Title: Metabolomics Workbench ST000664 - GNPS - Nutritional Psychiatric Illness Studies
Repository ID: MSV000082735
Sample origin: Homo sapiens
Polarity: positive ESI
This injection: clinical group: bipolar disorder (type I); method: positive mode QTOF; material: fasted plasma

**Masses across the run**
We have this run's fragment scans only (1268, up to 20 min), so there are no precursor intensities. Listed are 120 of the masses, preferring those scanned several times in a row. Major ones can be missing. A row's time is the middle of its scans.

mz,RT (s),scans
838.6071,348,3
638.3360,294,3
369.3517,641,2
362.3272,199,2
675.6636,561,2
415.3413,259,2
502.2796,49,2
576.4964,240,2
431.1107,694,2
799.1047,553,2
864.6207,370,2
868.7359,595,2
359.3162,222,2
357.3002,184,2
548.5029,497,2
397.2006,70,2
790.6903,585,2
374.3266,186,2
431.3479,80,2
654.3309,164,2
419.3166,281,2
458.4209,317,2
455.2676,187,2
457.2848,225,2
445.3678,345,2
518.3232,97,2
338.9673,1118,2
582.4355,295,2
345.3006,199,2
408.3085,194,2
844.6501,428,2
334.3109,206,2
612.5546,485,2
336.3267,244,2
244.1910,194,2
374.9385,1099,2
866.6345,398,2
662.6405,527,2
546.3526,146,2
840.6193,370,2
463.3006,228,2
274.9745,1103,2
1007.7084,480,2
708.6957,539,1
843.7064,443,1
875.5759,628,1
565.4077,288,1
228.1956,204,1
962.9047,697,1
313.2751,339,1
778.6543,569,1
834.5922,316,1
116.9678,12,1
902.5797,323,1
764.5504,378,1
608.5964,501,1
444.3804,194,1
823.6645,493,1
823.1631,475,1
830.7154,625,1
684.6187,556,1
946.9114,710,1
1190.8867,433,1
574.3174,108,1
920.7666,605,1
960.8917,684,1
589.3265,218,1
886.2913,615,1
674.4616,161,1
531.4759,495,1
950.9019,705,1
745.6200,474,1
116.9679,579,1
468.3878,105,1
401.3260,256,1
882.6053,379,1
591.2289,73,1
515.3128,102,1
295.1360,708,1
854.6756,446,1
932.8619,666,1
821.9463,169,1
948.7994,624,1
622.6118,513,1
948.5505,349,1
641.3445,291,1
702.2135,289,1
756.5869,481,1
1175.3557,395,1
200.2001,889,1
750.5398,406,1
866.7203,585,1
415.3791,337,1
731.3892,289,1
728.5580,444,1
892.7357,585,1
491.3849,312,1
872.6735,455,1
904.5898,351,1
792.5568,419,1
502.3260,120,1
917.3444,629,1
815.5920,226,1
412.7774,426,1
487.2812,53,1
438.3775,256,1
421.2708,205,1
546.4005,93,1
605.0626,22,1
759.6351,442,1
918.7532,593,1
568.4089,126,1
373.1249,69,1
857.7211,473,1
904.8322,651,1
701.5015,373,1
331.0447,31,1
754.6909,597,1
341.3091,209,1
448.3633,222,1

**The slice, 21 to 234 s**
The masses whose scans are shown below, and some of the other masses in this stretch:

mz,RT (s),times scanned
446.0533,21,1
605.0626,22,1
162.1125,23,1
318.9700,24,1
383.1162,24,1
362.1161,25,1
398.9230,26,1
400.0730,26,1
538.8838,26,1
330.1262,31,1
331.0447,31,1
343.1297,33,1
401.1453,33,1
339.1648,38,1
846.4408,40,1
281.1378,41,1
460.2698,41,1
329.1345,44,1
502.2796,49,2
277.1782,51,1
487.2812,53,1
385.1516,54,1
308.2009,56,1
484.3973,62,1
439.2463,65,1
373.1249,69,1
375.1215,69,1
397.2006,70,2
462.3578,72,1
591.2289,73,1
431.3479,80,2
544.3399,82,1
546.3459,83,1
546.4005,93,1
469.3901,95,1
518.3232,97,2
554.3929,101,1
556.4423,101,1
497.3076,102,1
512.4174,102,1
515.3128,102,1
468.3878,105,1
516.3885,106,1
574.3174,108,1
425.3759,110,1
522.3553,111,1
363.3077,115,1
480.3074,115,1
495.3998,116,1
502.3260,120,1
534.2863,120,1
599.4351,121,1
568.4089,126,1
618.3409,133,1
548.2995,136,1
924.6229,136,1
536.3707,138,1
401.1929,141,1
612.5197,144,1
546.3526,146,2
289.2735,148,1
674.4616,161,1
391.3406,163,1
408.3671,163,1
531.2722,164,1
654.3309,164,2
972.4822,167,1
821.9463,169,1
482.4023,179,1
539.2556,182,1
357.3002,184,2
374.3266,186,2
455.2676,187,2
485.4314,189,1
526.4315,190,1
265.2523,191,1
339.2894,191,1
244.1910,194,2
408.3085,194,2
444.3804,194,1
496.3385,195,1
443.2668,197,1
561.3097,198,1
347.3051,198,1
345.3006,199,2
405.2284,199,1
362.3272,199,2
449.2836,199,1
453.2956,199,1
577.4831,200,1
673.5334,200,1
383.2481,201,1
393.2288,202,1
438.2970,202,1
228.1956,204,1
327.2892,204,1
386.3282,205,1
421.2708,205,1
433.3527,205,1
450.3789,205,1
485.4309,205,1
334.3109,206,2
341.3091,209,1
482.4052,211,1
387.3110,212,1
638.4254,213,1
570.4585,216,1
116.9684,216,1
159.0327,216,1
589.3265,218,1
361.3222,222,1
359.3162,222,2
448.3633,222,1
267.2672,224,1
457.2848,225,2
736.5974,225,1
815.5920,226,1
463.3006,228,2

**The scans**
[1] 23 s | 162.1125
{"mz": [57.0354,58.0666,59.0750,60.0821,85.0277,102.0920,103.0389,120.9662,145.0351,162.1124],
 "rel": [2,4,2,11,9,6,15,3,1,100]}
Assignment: Composition C7H16NO3+; not identified further. Class: Organonitrogen compounds.

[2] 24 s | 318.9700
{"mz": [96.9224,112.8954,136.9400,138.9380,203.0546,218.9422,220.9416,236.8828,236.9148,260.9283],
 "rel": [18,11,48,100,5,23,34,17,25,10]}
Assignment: Reads as inorganic or metal-containing ion.

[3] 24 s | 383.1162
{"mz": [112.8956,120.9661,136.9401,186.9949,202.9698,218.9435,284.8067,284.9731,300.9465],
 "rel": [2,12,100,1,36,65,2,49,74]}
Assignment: Best ion formula, uncertain: C14H16N8NaO4+. Another ion of the same compound would help confirm this. Some main peaks are unassigned, so the spectrum may be mixed.

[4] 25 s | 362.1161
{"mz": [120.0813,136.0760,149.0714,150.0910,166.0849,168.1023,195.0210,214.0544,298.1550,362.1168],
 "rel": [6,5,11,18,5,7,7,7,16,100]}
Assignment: Assigned ions: 298.1550 C17H20N3O2+, 150.0910 C9H12NO+, 149.0714 C8H9N2O+. Omeprazole sulfone, COc1ccc2nc(S(=O)(=O)Cc3ncc(C)c(OC)c3C)[nH]c2c1; C17H19N3O4S, [M+H]+. No standard was run. Class: Benzimidazoles.
Chance of each structure for C17H19N3O4S [M+H]+: Omeprazole sulfone, COc1ccc2nc(S(=O)(=O)Cc3ncc(C)c(OC)c3C)[nH]c2c1 (0.94); other (0.06)

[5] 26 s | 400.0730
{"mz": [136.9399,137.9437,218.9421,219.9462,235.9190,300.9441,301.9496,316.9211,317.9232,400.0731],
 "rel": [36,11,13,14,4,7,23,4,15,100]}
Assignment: Comes out with scan 4, and together they fit one molecule, C17H19N3O4S, as [M+H]+ there and [M+K]+ here. That would make the ion C17H19KN3O4S+.

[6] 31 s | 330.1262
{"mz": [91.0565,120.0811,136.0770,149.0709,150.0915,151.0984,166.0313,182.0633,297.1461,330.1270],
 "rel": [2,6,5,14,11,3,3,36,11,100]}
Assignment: Assigned ions: 182.0633 C9H12NOS+, 166.0313 C8H8NOS+, 150.0915 C9H12NO+, 149.0709 C8H9N2O+, 136.0770 C8H10NO+, 120.0811 C8H10N+. [M+H]+ of Ufiprazole (C17H19N3O2S); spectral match. COc1ccc2[nH]c(SCc3ncc(C)c(OC)c3C)nc2c1. Class: Organoheterocyclic compounds > Benzimidazoles.

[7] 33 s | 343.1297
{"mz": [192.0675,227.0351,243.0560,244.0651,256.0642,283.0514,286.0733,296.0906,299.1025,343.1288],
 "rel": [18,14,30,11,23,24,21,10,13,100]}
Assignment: Not annotated.

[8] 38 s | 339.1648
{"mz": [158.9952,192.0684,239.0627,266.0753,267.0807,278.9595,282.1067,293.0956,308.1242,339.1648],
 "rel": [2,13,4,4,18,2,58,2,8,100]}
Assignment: Assigned product ions: 308.1242 C18H18N3S+, 282.1067 C16H16N3S+, 266.0753 C15H12N3S+, 239.0627 C14H11N2S+. C19H23N4S+; most likely C19H22N4S as [M+H]+. No structure assigned. Class: Benzodiazepines.
Chance of each structure for C19H22N4S [M+H]+: CSc1ccc2c(c1)N=C(N1CCN(C)CC1)c1ccccc1N2 (0.20); CSc1ccc2c(c1)C(N1CCN(C)CC1)=Nc1ccccc1N2 (in silico) (0.12); other (0.68)

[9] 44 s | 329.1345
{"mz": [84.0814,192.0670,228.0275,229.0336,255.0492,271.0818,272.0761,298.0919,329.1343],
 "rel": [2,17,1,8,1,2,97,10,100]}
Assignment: Ranked ion formulas (unconfirmed): C14H21N2O7+, score 0.24. Neutral losses: CH5N to 298.0919.

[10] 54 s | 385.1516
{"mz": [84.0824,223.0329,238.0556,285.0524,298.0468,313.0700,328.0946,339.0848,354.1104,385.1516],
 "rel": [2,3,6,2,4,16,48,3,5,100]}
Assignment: Assigned product ions: 354.1104 C19H20N3S2+, 328.0946 C17H18N3S2+, 298.0468 C15H12N3S2+. C20H25N4S2+; most likely C20H24N4S2 as [M+H]+. No structure assigned.

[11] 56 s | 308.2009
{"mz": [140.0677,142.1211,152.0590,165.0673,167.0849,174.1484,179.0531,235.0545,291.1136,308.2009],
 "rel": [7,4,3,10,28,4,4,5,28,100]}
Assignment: Composition C21H26NO+; not identified further.

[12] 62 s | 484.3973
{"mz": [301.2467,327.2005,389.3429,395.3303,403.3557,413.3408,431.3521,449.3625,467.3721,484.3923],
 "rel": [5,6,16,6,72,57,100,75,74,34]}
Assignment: Best ion formula, uncertain: C28H54NO5+.

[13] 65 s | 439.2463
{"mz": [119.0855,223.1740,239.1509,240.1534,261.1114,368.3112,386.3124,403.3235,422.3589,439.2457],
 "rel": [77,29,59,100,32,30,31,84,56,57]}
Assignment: Small ions: 119.0855 C9H11+.

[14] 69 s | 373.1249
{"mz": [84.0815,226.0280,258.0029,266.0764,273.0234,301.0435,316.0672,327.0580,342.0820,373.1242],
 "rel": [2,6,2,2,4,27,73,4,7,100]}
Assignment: C19H22ClN4S+; most likely C19H21ClN4S as [M+H]+. No structure assigned. Class: Benzodiazepines.

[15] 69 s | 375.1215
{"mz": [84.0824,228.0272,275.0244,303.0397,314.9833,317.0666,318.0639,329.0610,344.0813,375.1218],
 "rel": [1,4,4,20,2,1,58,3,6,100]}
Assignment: Best ion formula, uncertain: C19H22ClN4S+. The selected precursor is its M+2 isotope peak.

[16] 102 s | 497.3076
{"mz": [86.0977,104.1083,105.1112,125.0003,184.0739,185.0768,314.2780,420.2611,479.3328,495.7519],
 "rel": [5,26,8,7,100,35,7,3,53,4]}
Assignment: Small ions: 104.1083 C5H14NO+, 86.0977 C5H12N+. Possible markers: 104.1083 (choline).

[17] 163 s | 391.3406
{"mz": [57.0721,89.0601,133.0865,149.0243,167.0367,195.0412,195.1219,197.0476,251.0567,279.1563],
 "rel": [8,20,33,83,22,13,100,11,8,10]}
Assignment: Composition C22H47O5+; not identified further. Another ion of the same compound would help confirm this.

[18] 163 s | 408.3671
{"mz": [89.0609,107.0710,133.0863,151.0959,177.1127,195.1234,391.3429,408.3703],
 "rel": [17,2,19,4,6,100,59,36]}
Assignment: Peaks explained: 391.3429 C22H47O5+, 195.1234 C8H19O5+. Tentatively 2-[2-[2-(2-tetradecoxyethoxy)ethoxy]ethoxy]ethanol, CCCCCCCCCCCCCCOCCOCCOCCOCCO or a related isomer (C22H46O5, [M+NH4]+). Class: Organooxygen compounds.

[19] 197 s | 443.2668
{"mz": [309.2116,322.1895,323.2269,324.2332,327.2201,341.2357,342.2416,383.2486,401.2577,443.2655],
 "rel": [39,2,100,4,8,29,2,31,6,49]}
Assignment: Ranked ion formulas (unconfirmed): C29H35N2O2+, score 0.10. Neutral losses: C2H4O2 to 383.2486.

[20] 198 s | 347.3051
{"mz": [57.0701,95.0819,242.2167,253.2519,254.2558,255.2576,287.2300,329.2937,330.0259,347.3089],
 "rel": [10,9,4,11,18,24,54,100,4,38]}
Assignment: Best ion formula, uncertain: C20H44O2P+. This scan alone may not settle the call.

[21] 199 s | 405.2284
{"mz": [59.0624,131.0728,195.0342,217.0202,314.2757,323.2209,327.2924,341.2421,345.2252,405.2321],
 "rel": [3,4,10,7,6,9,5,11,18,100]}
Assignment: Unassigned.

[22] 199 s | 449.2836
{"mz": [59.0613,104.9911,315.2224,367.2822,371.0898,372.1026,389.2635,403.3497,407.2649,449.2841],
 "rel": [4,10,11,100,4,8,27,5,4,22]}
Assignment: Ranked ion formulas (unconfirmed): C21H41N2O8+, score 0.14. Neutral losses: C2H4O2 to 389.2635.

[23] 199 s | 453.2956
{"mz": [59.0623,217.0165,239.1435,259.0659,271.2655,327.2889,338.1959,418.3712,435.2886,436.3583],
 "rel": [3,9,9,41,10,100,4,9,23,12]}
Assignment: C22H46O7P+; most likely C22H45O7P as [M+H]+. No structure assigned.
Chance of each structure for C22H45O7P [M+H]+: CCCCCCCCCCCCCCCCC(=O)OCC(O)COP(=O)(OC)OC (in silico) (0.16); other (0.84)

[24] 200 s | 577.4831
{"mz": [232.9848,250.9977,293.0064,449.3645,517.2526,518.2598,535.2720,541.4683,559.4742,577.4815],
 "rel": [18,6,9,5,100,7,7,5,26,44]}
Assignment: Best ion formula, uncertain: C36H65O5+. This scan alone may not settle the call. Some main peaks are unassigned, so the spectrum may be mixed.

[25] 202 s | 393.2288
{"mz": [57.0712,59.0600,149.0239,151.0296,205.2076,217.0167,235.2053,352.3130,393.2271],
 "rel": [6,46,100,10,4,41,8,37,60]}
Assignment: Best ion formula, uncertain: C22H33O6+. This scan alone may not settle the call.

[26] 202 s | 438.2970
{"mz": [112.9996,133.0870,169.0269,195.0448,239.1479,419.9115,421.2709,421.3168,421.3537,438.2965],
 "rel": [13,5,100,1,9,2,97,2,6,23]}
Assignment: Ranked ion formulas (unconfirmed): C21H45NO6P+, score 0.62. Assuming C21H45NO6P+: assigned ions: 421.2709 C21H42O6P+, 169.0269 C4H10O5P+, 112.9996 CH6O4P+. Neutral losses: NH3 to 421.2709.

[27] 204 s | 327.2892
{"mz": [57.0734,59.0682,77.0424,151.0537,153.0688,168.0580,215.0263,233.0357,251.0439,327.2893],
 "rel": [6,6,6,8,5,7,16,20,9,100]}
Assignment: Best ion formula, uncertain: C20H39O3+. Another ion of the same compound would help confirm this.

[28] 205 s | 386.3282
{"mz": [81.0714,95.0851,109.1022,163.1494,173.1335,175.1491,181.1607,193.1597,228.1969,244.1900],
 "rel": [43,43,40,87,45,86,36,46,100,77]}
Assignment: Ranked ion formulas (unconfirmed): C22H44NO4+, score 0.38. Small ions: 173.1335 C13H17+, 163.1494 C12H19+, 109.1022 C8H13+, 81.0714 C6H9+.

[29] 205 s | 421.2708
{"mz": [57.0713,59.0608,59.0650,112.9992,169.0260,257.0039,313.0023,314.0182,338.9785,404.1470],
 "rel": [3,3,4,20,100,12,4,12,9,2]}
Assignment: Ranked ion formulas (unconfirmed): C21H42O6P+, score 0.32.

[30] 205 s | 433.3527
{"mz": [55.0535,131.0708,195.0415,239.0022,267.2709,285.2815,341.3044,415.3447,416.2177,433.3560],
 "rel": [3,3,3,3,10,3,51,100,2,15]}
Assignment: Tentatively 3-(2,3-Dihydroxypropoxy)-2-hydroxypropyl stearate, CCCCCCCCCCCCCCCCCC(=O)OCC(O)COCC(O)CO or a related isomer (C24H48O6, [M+H]+). Class: Glycerolipids.

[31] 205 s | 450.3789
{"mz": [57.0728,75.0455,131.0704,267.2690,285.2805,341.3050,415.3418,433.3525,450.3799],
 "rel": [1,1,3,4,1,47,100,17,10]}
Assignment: Elutes with scan 30, and together they fit one molecule, C24H48O6, as [M+H]+ there and [M+NH4]+ here. Tentatively 3-(2,3-Dihydroxypropoxy)-2-hydroxypropyl stearate, CCCCCCCCCCCCCCCCCC(=O)OCC(O)COCC(O)CO or a related isomer (C24H48O6, [M+NH4]+). Class: Glycerolipids.

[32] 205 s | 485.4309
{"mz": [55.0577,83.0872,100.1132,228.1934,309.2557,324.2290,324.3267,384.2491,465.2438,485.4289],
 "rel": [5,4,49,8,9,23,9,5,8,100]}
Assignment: Ranked ion formulas (unconfirmed): C28H57N2O4+, score 0.18. Small ions: 100.1132 C6H14N+.

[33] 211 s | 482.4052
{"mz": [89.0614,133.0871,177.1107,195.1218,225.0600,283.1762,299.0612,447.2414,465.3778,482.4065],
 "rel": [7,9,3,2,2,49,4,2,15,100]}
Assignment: C25H56NO7+; most likely C25H52O7 as [M+NH4]+. No structure assigned. This scan alone may not settle the call.
Chance of each structure for C25H52O7 [M+NH4]+: CCCCCCCCCCCCCOCCOCCOCCOCCOCCOCCO (0.21); CCCCCCCCCCCC(C)OCCOCCOCCOCCOCCOCCO (in silico) (0.07); other (0.72)

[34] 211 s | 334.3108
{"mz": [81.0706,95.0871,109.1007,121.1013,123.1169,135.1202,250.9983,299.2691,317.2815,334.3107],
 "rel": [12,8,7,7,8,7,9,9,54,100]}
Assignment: Best ion formula, uncertain: C22H40NO+. This scan alone may not settle the call.

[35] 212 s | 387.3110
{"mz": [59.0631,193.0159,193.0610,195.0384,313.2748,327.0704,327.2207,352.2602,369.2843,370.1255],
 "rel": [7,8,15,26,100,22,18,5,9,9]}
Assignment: C22H43O5+; most likely C22H42O5 as [M+H]+. No structure assigned. Class: Glycerolipids. This scan alone may not settle the call.

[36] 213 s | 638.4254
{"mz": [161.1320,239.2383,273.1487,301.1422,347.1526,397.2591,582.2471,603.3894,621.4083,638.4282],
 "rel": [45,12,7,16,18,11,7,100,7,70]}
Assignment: Fragments: 603.3894 C35H55O8+, 301.1422 C18H21O4+, 161.1320 C12H17+. C35H60NO9+; most likely C35H56O9 as [M+NH4]+. No structure assigned.

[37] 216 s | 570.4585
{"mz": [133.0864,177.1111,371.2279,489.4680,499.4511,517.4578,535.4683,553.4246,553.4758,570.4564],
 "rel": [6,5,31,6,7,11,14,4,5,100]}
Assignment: Best ion formula, uncertain: C29H64NO9+.

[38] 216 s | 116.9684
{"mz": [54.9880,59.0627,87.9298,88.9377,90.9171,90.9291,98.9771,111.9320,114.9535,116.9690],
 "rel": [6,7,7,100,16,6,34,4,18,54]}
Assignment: Reads as inorganic or metal-containing ion.

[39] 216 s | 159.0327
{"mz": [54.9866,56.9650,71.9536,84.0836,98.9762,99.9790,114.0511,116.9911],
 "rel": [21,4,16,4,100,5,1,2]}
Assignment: Reads as inorganic or metal-containing ion.

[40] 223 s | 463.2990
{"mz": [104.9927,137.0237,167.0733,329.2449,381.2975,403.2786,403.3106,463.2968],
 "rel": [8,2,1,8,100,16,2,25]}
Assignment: Ranked ion formulas (unconfirmed): C22H43N2O8+, score 0.14. Neutral losses: C2H4O2 to 403.2786.

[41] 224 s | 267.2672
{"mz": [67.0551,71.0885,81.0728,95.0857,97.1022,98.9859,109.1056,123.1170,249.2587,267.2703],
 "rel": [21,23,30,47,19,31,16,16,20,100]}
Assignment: Composition C18H35O+; not identified further. May be an in-source fragment.

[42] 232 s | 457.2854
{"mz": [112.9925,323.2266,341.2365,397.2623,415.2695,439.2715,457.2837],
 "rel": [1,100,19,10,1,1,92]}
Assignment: Ranked ion formulas (unconfirmed): C21H47O6P2+, score 0.15.

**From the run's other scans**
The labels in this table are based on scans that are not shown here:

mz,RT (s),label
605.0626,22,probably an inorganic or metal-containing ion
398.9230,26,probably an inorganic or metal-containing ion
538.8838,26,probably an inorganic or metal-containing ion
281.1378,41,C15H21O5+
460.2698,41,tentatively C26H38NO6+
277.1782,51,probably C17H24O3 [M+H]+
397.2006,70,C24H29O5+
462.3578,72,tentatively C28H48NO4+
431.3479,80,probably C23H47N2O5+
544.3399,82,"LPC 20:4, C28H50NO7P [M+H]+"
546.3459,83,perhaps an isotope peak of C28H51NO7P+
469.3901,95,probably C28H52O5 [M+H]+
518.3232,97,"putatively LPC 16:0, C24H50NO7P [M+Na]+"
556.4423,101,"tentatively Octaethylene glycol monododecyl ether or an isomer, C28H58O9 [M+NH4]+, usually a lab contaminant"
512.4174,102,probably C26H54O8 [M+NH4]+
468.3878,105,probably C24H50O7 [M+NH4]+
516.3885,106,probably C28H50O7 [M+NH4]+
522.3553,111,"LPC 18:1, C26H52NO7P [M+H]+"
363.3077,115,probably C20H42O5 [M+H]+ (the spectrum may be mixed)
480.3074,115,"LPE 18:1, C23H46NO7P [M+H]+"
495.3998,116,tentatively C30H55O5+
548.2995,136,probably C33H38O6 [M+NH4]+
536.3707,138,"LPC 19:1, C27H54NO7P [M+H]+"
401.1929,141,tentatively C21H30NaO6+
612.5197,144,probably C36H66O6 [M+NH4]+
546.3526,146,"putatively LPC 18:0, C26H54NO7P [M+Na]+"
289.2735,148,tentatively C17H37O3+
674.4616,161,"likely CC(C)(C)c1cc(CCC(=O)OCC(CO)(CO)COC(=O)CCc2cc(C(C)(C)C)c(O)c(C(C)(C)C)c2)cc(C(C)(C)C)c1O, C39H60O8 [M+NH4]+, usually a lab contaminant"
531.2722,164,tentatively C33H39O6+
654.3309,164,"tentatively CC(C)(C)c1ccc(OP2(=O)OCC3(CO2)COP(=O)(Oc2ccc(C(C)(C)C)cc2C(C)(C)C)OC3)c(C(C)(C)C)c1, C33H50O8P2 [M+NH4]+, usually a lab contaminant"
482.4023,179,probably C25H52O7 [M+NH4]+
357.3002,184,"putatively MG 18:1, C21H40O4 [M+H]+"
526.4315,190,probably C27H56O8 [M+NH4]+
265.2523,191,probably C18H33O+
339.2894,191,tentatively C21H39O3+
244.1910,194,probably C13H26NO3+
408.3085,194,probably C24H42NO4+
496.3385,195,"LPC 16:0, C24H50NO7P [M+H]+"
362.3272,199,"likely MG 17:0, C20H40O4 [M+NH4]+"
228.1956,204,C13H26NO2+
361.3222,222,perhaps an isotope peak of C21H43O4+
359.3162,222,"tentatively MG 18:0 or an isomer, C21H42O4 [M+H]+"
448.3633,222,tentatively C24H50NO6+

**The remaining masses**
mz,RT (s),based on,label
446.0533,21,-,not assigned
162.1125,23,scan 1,C7H16NO3+
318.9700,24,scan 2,probably an inorganic or metal-containing ion
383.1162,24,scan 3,tentatively C14H16N8NaO4+ (the spectrum may be mixed)
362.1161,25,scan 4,"Omeprazole sulfone, C17H19N3O4S [M+H]+"
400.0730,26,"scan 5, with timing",probably [M+K]+ of the molecule that gives 362.1161 (Omeprazole sulfone)
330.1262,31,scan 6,"putatively Ufiprazole, C17H19N3O2S [M+H]+"
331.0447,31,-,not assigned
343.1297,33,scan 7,not assigned
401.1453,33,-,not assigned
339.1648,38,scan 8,probably C19H22N4S [M+H]+
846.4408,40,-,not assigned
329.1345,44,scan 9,not assigned
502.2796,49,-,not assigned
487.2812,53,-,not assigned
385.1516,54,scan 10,probably C20H24N4S2 [M+H]+
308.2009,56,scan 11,probably C21H26NO+
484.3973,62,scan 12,tentatively C28H54NO5+
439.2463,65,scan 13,not assigned
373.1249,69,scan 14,probably C19H21ClN4S [M+H]+
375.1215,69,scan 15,perhaps an isotope peak of C19H22ClN4S+
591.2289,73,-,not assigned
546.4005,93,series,"likely an ethoxylated polymer, in a series with steps of C2H4O"
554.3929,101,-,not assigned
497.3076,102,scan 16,not assigned
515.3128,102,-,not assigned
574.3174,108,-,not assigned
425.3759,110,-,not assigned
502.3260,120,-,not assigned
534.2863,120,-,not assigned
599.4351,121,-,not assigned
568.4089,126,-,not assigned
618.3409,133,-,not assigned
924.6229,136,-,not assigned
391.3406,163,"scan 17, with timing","probably [M+H]+ of the molecule that gives 408.3671 (C22H46O5), usually a lab contaminant"
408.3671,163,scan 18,"tentatively 2-[2-[2-(2-tetradecoxyethoxy)ethoxy]ethoxy]ethanol or an isomer, C22H46O5 [M+NH4]+, usually a lab contaminant"
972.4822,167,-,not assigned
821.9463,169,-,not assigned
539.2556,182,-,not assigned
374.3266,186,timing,probably [M+NH4]+ of the molecule that gives 357.3002 (putatively MG 18:1)
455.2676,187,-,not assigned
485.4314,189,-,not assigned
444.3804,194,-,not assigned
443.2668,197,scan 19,not assigned
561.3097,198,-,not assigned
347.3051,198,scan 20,tentatively C20H44O2P+
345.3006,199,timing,probably [M+H]+ of the molecule that gives 362.3272 (likely MG 17:0)
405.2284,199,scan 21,not assigned
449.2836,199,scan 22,not assigned
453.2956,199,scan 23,probably C22H45O7P [M+H]+
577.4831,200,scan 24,tentatively C36H65O5+ (the spectrum may be mixed)
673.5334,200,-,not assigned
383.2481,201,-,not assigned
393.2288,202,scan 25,tentatively C22H33O6+
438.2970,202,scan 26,not assigned
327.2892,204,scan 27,tentatively C20H39O3+
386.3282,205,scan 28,not assigned
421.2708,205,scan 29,not assigned
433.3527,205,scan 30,"tentatively 3-(2,3-Dihydroxypropoxy)-2-hydroxypropyl stearate or an isomer, C24H48O6 [M+H]+, usually a lab contaminant"
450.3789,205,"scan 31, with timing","probably [M+NH4]+ of the molecule that gives 433.3527 (C24H48O6), usually a lab contaminant"
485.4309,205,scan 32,not assigned
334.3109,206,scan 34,tentatively C22H40NO+
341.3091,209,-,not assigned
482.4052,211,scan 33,probably C25H52O7 [M+NH4]+
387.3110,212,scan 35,probably C22H42O5 [M+H]+
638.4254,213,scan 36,probably C35H56O9 [M+NH4]+
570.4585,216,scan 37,tentatively C29H64NO9+
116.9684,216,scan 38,probably an inorganic or metal-containing ion
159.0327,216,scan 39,probably an inorganic or metal-containing ion
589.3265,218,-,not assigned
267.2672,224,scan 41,C18H35O+
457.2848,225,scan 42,not assigned
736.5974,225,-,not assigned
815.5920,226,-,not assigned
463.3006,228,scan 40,not assigned

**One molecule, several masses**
- At 25 s, 2 masses probably come from one molecule, Omeprazole sulfone (C17H19N3O4S): 362.1161 [M+H]+ and 400.0730 [M+K]+.
- At 163 s, 2 masses probably come from one molecule, tentatively 2-[2-[2-(2-tetradecoxyethoxy)ethoxy]ethoxy]ethanol or an isomer (C22H46O5), usually a lab contaminant: 408.3671 [M+NH4]+ and 391.3406 [M+H]+.
- At 184 s, 2 masses probably come from one molecule, putatively MG 18:1 (C21H40O4): 357.3002 [M+H]+ and 374.3266 [M+NH4]+.
- At 199 s, 2 masses probably come from one molecule, likely MG 17:0 (C20H40O4): 362.3272 [M+NH4]+ and 345.3006 [M+H]+.
- At 205 s, 2 masses probably come from one molecule, tentatively 3-(2,3-Dihydroxypropoxy)-2-hydroxypropyl stearate or an isomer (C24H48O6), usually a lab contaminant: 433.3527 [M+H]+ and 450.3789 [M+NH4]+.